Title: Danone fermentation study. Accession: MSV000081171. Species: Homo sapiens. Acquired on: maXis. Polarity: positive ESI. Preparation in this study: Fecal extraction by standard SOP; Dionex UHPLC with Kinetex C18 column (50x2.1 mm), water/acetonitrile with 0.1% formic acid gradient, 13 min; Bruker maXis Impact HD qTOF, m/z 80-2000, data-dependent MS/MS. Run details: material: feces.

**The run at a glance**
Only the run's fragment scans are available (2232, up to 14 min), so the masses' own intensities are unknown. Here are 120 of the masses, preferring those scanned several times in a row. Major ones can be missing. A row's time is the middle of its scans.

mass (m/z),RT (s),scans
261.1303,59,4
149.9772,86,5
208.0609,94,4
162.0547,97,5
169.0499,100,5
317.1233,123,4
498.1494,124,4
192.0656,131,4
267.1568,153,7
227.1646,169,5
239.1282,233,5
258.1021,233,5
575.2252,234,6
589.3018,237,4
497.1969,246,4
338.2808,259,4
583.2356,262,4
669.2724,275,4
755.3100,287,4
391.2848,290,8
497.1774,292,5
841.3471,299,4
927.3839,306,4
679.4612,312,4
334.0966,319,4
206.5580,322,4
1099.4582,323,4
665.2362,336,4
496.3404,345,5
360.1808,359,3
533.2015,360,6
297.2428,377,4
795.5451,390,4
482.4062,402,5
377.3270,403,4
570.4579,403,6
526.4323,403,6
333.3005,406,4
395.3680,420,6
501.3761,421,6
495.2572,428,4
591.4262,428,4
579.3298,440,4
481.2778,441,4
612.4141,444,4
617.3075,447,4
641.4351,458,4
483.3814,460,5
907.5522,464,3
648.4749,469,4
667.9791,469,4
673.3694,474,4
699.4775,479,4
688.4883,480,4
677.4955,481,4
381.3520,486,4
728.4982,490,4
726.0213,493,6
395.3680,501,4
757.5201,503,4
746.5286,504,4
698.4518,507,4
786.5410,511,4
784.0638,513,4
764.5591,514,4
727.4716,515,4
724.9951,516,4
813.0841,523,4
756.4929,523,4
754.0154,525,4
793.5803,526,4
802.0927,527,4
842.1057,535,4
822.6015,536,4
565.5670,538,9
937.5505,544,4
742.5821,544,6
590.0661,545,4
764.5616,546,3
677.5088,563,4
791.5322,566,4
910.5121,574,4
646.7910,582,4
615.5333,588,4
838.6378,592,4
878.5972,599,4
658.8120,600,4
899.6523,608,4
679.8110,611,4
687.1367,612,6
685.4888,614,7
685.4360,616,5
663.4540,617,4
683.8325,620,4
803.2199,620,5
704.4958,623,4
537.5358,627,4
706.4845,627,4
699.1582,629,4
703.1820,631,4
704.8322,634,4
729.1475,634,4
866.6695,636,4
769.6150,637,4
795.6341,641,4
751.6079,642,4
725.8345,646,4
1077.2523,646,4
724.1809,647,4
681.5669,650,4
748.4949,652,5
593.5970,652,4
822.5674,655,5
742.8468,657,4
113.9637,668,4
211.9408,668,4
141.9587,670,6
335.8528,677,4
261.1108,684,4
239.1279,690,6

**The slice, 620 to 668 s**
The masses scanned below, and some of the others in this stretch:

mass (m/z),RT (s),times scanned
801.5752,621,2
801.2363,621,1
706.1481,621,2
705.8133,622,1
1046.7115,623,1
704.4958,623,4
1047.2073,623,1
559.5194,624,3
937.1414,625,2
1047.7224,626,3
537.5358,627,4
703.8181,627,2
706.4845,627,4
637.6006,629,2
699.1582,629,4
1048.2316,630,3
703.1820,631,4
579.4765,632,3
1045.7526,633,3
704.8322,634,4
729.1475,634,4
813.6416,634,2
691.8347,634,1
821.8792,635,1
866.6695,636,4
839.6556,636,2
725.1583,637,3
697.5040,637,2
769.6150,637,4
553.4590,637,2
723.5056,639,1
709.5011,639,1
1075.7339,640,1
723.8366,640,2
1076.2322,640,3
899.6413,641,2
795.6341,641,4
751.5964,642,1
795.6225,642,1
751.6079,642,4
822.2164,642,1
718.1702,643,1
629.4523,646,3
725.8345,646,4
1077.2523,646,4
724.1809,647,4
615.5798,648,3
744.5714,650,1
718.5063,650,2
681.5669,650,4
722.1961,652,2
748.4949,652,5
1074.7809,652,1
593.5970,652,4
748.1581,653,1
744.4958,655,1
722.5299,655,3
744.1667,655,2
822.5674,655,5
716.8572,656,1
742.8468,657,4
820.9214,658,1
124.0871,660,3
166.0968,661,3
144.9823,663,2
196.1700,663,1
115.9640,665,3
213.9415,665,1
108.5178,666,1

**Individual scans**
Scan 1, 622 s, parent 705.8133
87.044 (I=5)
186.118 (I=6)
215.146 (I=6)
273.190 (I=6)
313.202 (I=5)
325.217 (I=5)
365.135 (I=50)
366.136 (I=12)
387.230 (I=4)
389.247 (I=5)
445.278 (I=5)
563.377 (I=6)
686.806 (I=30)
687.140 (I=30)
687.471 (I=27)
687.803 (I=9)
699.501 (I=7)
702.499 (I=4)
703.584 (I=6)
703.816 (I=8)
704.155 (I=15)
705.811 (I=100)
Precursor loses H2O to 687.803. By mass alone: 87.044 C4H7O2+.

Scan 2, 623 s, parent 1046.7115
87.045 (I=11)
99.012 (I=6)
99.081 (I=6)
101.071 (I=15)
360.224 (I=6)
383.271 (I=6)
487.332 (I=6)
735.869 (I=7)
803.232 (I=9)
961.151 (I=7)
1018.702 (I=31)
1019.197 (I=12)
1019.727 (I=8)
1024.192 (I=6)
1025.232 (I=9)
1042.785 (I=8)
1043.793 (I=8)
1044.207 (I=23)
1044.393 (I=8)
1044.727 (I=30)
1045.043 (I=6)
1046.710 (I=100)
By mass alone: 101.071 C4H9N2O+, 99.081 C6H11O+.

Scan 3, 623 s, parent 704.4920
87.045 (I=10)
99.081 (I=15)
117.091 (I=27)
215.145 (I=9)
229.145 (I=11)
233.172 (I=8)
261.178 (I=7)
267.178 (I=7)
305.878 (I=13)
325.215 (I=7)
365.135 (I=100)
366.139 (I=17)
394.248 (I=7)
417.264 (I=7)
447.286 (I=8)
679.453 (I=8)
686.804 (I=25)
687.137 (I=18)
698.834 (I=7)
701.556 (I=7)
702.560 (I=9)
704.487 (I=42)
By mass alone: 117.091 C6H13O2+, 99.081 C6H11O+, 87.045 C4H7O2+.

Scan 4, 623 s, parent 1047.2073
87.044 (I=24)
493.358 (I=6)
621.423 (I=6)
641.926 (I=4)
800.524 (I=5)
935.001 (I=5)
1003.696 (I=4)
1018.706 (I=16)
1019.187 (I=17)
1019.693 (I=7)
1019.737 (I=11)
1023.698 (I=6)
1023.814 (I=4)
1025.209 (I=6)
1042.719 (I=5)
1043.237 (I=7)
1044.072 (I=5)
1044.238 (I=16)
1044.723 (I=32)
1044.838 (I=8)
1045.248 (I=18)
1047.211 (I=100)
By mass alone: 87.044 C4H7O2+.

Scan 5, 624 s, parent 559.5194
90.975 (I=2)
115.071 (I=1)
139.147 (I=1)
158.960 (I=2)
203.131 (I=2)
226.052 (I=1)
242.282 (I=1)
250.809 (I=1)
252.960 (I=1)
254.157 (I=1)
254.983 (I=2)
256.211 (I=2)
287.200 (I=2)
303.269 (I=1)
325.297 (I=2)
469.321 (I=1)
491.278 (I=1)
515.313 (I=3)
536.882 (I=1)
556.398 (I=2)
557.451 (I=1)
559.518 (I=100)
Tentative composition C34H68N2NaO2+. This ion alone may not settle the call.

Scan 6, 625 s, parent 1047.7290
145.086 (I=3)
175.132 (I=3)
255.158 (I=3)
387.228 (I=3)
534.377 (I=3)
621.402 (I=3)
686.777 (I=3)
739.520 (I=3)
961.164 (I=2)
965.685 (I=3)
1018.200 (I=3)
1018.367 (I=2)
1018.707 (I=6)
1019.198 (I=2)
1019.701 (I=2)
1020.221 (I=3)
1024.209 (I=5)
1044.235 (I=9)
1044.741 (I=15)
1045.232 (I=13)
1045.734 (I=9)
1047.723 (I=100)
Precursor loses C2H4 to 1019.701. By mass alone: 145.086 C7H13O3+.

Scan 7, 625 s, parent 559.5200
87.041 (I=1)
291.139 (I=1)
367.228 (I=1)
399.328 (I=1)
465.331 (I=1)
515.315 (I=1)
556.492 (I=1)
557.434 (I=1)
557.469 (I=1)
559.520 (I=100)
Tentative composition C34H68N2NaO2+. This ion alone may not settle the call.

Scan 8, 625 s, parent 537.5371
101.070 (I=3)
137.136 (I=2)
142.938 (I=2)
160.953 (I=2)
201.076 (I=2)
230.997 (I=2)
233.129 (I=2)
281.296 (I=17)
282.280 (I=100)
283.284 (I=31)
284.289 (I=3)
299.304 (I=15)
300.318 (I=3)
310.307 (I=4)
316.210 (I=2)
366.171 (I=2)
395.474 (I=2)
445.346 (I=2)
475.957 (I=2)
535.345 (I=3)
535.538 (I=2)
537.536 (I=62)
Tentatively N-[2-(hexadecanoylamino)ethyl]hexadecanamide, CCCCCCCCCCCCCCCC(=O)NCCNC(=O)CCCCCCCCCCCCCCC or a related isomer (C34H68N2O2, [M+H]+). A better scan would help confirm this.
Peak assignments: m/z 537.536 C34H69N2O2+ precursor; m/z 282.280 C18H36NO+; m/z 281.296 C18H37N2+

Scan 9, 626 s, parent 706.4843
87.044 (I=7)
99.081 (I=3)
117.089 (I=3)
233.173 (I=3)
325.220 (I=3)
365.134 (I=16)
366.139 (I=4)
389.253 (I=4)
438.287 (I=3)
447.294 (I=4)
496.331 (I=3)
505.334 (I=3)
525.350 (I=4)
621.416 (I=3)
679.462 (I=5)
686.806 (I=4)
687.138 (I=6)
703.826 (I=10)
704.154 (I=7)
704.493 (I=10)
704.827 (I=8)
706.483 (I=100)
By mass alone: 87.044 C4H7O2+.

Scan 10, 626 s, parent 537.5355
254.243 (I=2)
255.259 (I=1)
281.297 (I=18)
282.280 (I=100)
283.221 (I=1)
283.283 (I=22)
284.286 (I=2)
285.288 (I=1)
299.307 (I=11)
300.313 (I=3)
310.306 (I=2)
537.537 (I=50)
Tentatively N-[2-(hexadecanoylamino)ethyl]hexadecanamide, CCCCCCCCCCCCCCCC(=O)NCCNC(=O)CCCCCCCCCCCCCCC or a related isomer (C34H68N2O2, [M+H]+). Likely class: Fatty Acyls.
Peak assignments: m/z 537.537 C34H69N2O2+ precursor; m/z 282.280 C18H36NO+

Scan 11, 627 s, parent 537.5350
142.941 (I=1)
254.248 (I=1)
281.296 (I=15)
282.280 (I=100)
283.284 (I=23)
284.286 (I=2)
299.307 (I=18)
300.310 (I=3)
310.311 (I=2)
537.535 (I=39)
Tentatively N-[2-(hexadecanoylamino)ethyl]hexadecanamide, CCCCCCCCCCCCCCCC(=O)NCCNC(=O)CCCCCCCCCCCCCCC or a related isomer (C34H68N2O2, [M+H]+). Likely class: Fatty Acyls.
Peak assignments: m/z 537.535 C34H69N2O2+ precursor; m/z 299.307 C18H39N2O+; m/z 282.280 C18H36NO+; m/z 281.296 C18H37N2+

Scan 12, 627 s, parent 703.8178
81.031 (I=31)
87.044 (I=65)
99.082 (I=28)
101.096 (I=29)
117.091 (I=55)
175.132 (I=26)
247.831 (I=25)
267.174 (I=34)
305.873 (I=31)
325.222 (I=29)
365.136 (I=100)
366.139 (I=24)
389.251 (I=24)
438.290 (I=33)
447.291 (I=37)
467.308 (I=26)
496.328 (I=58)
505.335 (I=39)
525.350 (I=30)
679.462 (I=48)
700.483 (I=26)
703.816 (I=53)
By mass alone: 117.091 C6H13O2+, 101.096 C6H13O+, 87.044 C4H7O2+.

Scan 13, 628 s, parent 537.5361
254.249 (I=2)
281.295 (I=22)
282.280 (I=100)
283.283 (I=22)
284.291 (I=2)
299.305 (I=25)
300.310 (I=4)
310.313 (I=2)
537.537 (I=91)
Tentatively N-[2-(hexadecanoylamino)ethyl]hexadecanamide, CCCCCCCCCCCCCCCC(=O)NCCNC(=O)CCCCCCCCCCCCCCC or a related isomer (C34H68N2O2, [M+H]+).
Peak assignments: m/z 537.537 C34H69N2O2+ precursor; m/z 299.305 C18H39N2O+; m/z 282.280 C18H36NO+; m/z 281.295 C18H37N2+

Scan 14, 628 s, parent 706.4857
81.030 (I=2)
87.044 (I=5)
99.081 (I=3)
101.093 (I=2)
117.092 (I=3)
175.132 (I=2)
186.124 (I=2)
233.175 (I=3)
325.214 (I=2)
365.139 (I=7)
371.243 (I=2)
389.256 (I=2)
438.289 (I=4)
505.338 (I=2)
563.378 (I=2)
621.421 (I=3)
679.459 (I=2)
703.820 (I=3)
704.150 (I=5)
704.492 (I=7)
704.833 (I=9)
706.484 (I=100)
By mass alone: 117.092 C6H13O2+, 99.081 C6H11O+, 87.044 C4H7O2+.

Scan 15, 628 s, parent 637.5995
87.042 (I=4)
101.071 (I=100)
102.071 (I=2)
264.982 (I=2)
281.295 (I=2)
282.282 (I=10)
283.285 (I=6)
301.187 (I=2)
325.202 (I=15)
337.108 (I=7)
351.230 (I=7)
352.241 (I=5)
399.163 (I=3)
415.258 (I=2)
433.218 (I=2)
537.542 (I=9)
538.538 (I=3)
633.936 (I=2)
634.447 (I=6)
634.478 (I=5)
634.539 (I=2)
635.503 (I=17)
Reads as inorganic or metal-containing ion. A better scan would help confirm this.

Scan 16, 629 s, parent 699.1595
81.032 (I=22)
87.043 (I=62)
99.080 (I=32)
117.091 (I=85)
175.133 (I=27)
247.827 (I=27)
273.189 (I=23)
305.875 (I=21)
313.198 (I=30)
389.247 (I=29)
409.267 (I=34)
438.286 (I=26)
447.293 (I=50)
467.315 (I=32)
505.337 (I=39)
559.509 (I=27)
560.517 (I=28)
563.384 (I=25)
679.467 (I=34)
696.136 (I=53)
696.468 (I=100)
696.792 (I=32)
By mass alone: 117.091 C6H13O2+.

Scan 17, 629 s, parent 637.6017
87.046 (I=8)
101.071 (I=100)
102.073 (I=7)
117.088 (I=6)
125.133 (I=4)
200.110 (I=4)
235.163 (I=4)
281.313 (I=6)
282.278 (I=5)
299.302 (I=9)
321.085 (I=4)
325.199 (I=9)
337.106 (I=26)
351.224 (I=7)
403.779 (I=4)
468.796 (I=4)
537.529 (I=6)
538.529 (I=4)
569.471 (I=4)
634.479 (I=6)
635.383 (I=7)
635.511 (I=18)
Reads as inorganic or metal-containing ion. A better scan would help confirm this.

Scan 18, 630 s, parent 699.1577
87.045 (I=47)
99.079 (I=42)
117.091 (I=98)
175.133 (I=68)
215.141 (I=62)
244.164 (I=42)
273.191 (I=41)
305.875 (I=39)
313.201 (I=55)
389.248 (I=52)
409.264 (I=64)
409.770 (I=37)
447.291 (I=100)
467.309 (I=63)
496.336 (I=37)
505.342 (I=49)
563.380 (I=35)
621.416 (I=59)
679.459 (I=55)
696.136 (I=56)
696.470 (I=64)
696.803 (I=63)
By mass alone: 117.091 C6H13O2+.

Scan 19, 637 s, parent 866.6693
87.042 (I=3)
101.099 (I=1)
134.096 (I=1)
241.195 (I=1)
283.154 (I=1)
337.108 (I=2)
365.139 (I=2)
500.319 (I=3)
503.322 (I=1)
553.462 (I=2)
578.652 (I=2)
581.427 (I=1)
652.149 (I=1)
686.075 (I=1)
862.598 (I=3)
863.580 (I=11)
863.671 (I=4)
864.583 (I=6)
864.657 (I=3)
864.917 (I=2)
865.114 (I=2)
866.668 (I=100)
Tentative composition C48H93NNaO10+. This ion alone may not settle the call.

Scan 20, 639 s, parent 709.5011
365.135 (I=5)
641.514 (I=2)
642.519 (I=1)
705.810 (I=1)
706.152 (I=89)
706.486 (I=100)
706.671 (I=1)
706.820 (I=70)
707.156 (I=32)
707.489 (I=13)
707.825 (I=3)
Tentative composition C42H70NaO7+. This ion alone may not settle the call. Some main peaks are unassigned, so the spectrum may be mixed.

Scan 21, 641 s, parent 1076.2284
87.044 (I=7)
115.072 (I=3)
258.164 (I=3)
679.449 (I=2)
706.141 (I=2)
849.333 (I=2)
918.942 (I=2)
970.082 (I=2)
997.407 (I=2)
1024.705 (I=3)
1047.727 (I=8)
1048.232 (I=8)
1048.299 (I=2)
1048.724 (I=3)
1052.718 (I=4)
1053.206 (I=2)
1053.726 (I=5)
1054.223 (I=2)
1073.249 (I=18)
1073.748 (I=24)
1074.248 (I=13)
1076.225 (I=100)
Precursor loses CO to 1048.232. By mass alone: 87.044 C4H7O2+.

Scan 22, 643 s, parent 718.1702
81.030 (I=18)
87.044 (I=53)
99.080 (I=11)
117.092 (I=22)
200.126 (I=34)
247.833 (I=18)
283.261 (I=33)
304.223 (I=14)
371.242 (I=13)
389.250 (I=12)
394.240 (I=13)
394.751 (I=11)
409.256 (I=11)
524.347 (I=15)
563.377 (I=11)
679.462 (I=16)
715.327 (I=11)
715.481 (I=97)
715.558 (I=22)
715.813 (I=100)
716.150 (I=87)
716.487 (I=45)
By mass alone: 117.092 C6H13O2+, 87.044 C4H7O2+.

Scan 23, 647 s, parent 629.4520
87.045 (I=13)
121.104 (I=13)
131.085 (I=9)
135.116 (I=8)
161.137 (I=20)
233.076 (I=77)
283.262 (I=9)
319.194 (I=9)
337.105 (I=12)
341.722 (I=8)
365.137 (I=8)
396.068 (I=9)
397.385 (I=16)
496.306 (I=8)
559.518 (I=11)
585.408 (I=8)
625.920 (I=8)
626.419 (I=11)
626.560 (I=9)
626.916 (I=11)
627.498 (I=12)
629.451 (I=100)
Tentative composition C37H61N2O6+. A better scan would help confirm this.

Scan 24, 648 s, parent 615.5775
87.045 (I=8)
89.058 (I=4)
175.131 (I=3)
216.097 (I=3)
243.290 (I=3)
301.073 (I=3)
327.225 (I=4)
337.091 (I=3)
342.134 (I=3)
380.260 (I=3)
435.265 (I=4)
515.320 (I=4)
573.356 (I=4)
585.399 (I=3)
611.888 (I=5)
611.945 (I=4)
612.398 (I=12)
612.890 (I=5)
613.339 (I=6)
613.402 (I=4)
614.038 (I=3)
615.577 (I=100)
Tentative composition C38H76N2NaO2+. This ion alone may not settle the call.

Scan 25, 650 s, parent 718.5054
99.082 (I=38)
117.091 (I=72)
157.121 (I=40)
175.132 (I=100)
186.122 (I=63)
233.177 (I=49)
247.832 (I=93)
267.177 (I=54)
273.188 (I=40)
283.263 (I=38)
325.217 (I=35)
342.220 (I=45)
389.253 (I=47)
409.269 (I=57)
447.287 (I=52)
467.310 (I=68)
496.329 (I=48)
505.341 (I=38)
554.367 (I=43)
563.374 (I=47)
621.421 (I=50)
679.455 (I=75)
By mass alone: 117.091 C6H13O2+.

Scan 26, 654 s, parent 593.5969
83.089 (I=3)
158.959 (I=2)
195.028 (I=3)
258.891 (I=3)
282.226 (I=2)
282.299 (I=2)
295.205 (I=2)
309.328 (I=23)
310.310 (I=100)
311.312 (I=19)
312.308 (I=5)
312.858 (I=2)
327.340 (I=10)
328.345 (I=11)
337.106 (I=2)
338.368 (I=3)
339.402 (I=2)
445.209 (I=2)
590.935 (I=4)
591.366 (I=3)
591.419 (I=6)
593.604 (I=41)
Tentatively CCCCCCCCCCCCCCCCCC(=O)NCCNC(=O)CCCCCCCCCCCCCCCCC or a related isomer (C38H76N2O2, [M+H]+). A better scan would help confirm this.
Peak assignments: m/z 593.604 C38H77N2O2+ precursor; m/z 310.310 C20H40NO+; m/z 309.328 C20H41N2+

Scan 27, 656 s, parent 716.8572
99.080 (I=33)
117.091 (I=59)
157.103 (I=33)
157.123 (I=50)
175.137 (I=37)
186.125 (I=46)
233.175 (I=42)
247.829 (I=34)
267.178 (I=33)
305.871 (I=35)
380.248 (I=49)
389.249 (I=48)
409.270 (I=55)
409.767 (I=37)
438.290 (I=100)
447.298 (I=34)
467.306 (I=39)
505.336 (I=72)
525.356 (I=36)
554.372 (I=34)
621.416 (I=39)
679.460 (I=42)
By mass alone: 157.123 C9H17O2+, 117.091 C6H13O2+, 99.080 C6H11O+.

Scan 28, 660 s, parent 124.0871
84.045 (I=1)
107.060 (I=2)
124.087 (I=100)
C6H10N3+; most likely C6H9N3 as [M+H]+. No structure assigned. A better scan would help confirm this.
Peak assignments: m/z 124.087 C6H10N3+ precursor; m/z 107.060 C6H7N2+ (loss of NH3)
Possible structures for C6H9N3 [M+H]+ (probability): 2-amino-4,6-dimethylpyrimidine, Cc1cc(C)nc(N)n1 0.31; benzene-1,3,5-triamine, Nc1cc(N)cc(N)c1 0.08; benzene-1,2,4-triamine, Nc1ccc(N)c(N)c1 0.05; none of these 0.56

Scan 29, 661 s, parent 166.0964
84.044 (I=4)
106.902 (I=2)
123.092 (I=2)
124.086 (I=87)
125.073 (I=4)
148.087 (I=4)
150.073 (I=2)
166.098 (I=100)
C8H12N3O+; most likely C8H11N3O as [M+H]+. No structure assigned.
Peak assignments: m/z 166.098 C8H12N3O+ precursor; m/z 148.087 C8H10N3+ (loss of H2O); m/z 124.086 C6H10N3+ (loss of C2H2O); m/z 84.044 C4H6NO+ (loss of C4H6N2)
Possible structures for C8H11N3O [M+H]+ (probability): CC(=O)Nc1ccc(C)c(N)n1 (in silico) 0.08; CC(=O)Nc1cc(C)cc(N)n1 (in silico) 0.04; CC(=O)Nc1nc(N)ccc1C (in silico) 0.03; none of these 0.85

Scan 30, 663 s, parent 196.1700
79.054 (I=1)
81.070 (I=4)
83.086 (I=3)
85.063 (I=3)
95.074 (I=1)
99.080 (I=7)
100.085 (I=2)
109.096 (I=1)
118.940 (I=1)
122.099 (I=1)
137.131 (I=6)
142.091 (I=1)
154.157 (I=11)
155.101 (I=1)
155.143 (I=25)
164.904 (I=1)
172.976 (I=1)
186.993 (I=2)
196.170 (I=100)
Ion formula C12H22NO+; adduct and structure open. A better scan would help confirm this.
Peak assignments: m/z 196.170 C12H22NO+ precursor; m/z 155.143 C10H19O+ (loss of C2H3N); m/z 99.080 C6H11O+ (loss of C6H11N); m/z 83.086 C6H11+ (loss of C6H11NO); m/z 81.070 C6H9+ (loss of C6H13NO); m/z 79.054 C6H7+ (loss of C6H15NO)

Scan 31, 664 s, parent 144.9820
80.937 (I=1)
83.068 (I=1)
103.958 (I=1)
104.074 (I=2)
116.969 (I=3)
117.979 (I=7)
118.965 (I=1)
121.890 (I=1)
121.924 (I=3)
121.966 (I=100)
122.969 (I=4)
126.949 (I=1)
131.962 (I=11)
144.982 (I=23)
Reads as inorganic or metal-containing ion.

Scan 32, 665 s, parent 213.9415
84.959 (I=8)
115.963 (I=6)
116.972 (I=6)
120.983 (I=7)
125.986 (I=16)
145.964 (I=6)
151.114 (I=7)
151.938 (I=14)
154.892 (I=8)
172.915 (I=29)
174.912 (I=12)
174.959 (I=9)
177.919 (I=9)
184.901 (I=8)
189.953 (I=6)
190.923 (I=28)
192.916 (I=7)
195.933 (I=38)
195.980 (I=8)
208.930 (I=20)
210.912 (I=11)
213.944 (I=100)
Reads as inorganic or metal-containing ion.

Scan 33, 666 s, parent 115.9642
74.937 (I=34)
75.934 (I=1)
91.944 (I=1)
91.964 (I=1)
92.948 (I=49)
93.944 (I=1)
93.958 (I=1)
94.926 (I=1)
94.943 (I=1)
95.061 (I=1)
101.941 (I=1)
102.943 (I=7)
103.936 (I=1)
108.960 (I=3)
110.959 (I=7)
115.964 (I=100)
Reads as inorganic or metal-containing ion.

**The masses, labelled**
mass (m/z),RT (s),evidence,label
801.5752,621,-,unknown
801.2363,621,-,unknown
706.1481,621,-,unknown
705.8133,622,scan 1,unknown
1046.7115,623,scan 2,unknown
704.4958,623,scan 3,unknown
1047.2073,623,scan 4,unknown
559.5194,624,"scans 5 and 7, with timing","probably [M+Na]+ of the molecule that gives 537.5358 (tentatively N-[2-(hexadecanoylamino)ethyl]hexadecanamide or an isomer), usually a lab contaminant"
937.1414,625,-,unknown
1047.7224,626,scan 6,unknown
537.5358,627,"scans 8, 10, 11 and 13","tentatively N-[2-(hexadecanoylamino)ethyl]hexadecanamide or an isomer, C34H68N2O2 [M+H]+, usually a lab contaminant"
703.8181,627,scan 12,unknown
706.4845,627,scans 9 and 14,unknown
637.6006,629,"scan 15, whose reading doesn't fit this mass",unknown
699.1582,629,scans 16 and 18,unknown
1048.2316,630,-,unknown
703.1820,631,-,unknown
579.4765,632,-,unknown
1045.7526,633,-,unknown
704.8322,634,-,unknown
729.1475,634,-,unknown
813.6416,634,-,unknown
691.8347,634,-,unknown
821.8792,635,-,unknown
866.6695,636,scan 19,tentatively C48H93NNaO10+
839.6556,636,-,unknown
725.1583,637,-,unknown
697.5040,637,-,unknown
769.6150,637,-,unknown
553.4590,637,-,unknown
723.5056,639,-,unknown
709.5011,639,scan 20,tentatively C42H70NaO7+ (the spectrum may be mixed)
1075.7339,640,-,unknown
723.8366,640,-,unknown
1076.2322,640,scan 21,unknown
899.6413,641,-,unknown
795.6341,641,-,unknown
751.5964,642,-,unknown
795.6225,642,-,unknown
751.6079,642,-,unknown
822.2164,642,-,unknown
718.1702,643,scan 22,unknown
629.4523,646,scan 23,tentatively C37H61N2O6+
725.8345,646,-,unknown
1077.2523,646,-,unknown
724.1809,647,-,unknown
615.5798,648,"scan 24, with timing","probably [M+Na]+ of the molecule that gives 593.5970 (C38H76N2O2), usually a lab contaminant"
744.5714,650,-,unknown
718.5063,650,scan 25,unknown
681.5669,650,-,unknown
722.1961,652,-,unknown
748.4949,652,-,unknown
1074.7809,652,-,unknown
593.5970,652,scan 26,"tentatively CCCCCCCCCCCCCCCCCC(=O)NCCNC(=O)CCCCCCCCCCCCCCCCC or an isomer, C38H76N2O2 [M+H]+, usually a lab contaminant"
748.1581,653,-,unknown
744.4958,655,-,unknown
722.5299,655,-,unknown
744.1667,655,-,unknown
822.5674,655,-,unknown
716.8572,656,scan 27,unknown
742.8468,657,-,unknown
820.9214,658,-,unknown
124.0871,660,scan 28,probably C6H9N3 [M+H]+
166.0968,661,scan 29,probably C8H11N3O [M+H]+
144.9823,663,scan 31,probably an inorganic or metal-containing ion
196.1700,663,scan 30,probably C12H22NO+
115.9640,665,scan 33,probably an inorganic or metal-containing ion
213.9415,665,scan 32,probably an inorganic or metal-containing ion
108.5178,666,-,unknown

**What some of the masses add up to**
- At 627 s, 2 masses probably come from one molecule, tentatively N-[2-(hexadecanoylamino)ethyl]hexadecanamide or an isomer (C34H68N2O2), usually a lab contaminant: 537.5358 [M+H]+ and 559.5194 [M+Na]+.
- At 652 s, 2 masses probably come from one molecule, tentatively CCCCCCCCCCCCCCCCCC(=O)NCCNC(=O)CCCCCCCCCCCCCCCCC or an isomer (C38H76N2O2), usually a lab contaminant: 593.5970 [M+H]+ and 615.5798 [M+Na]+.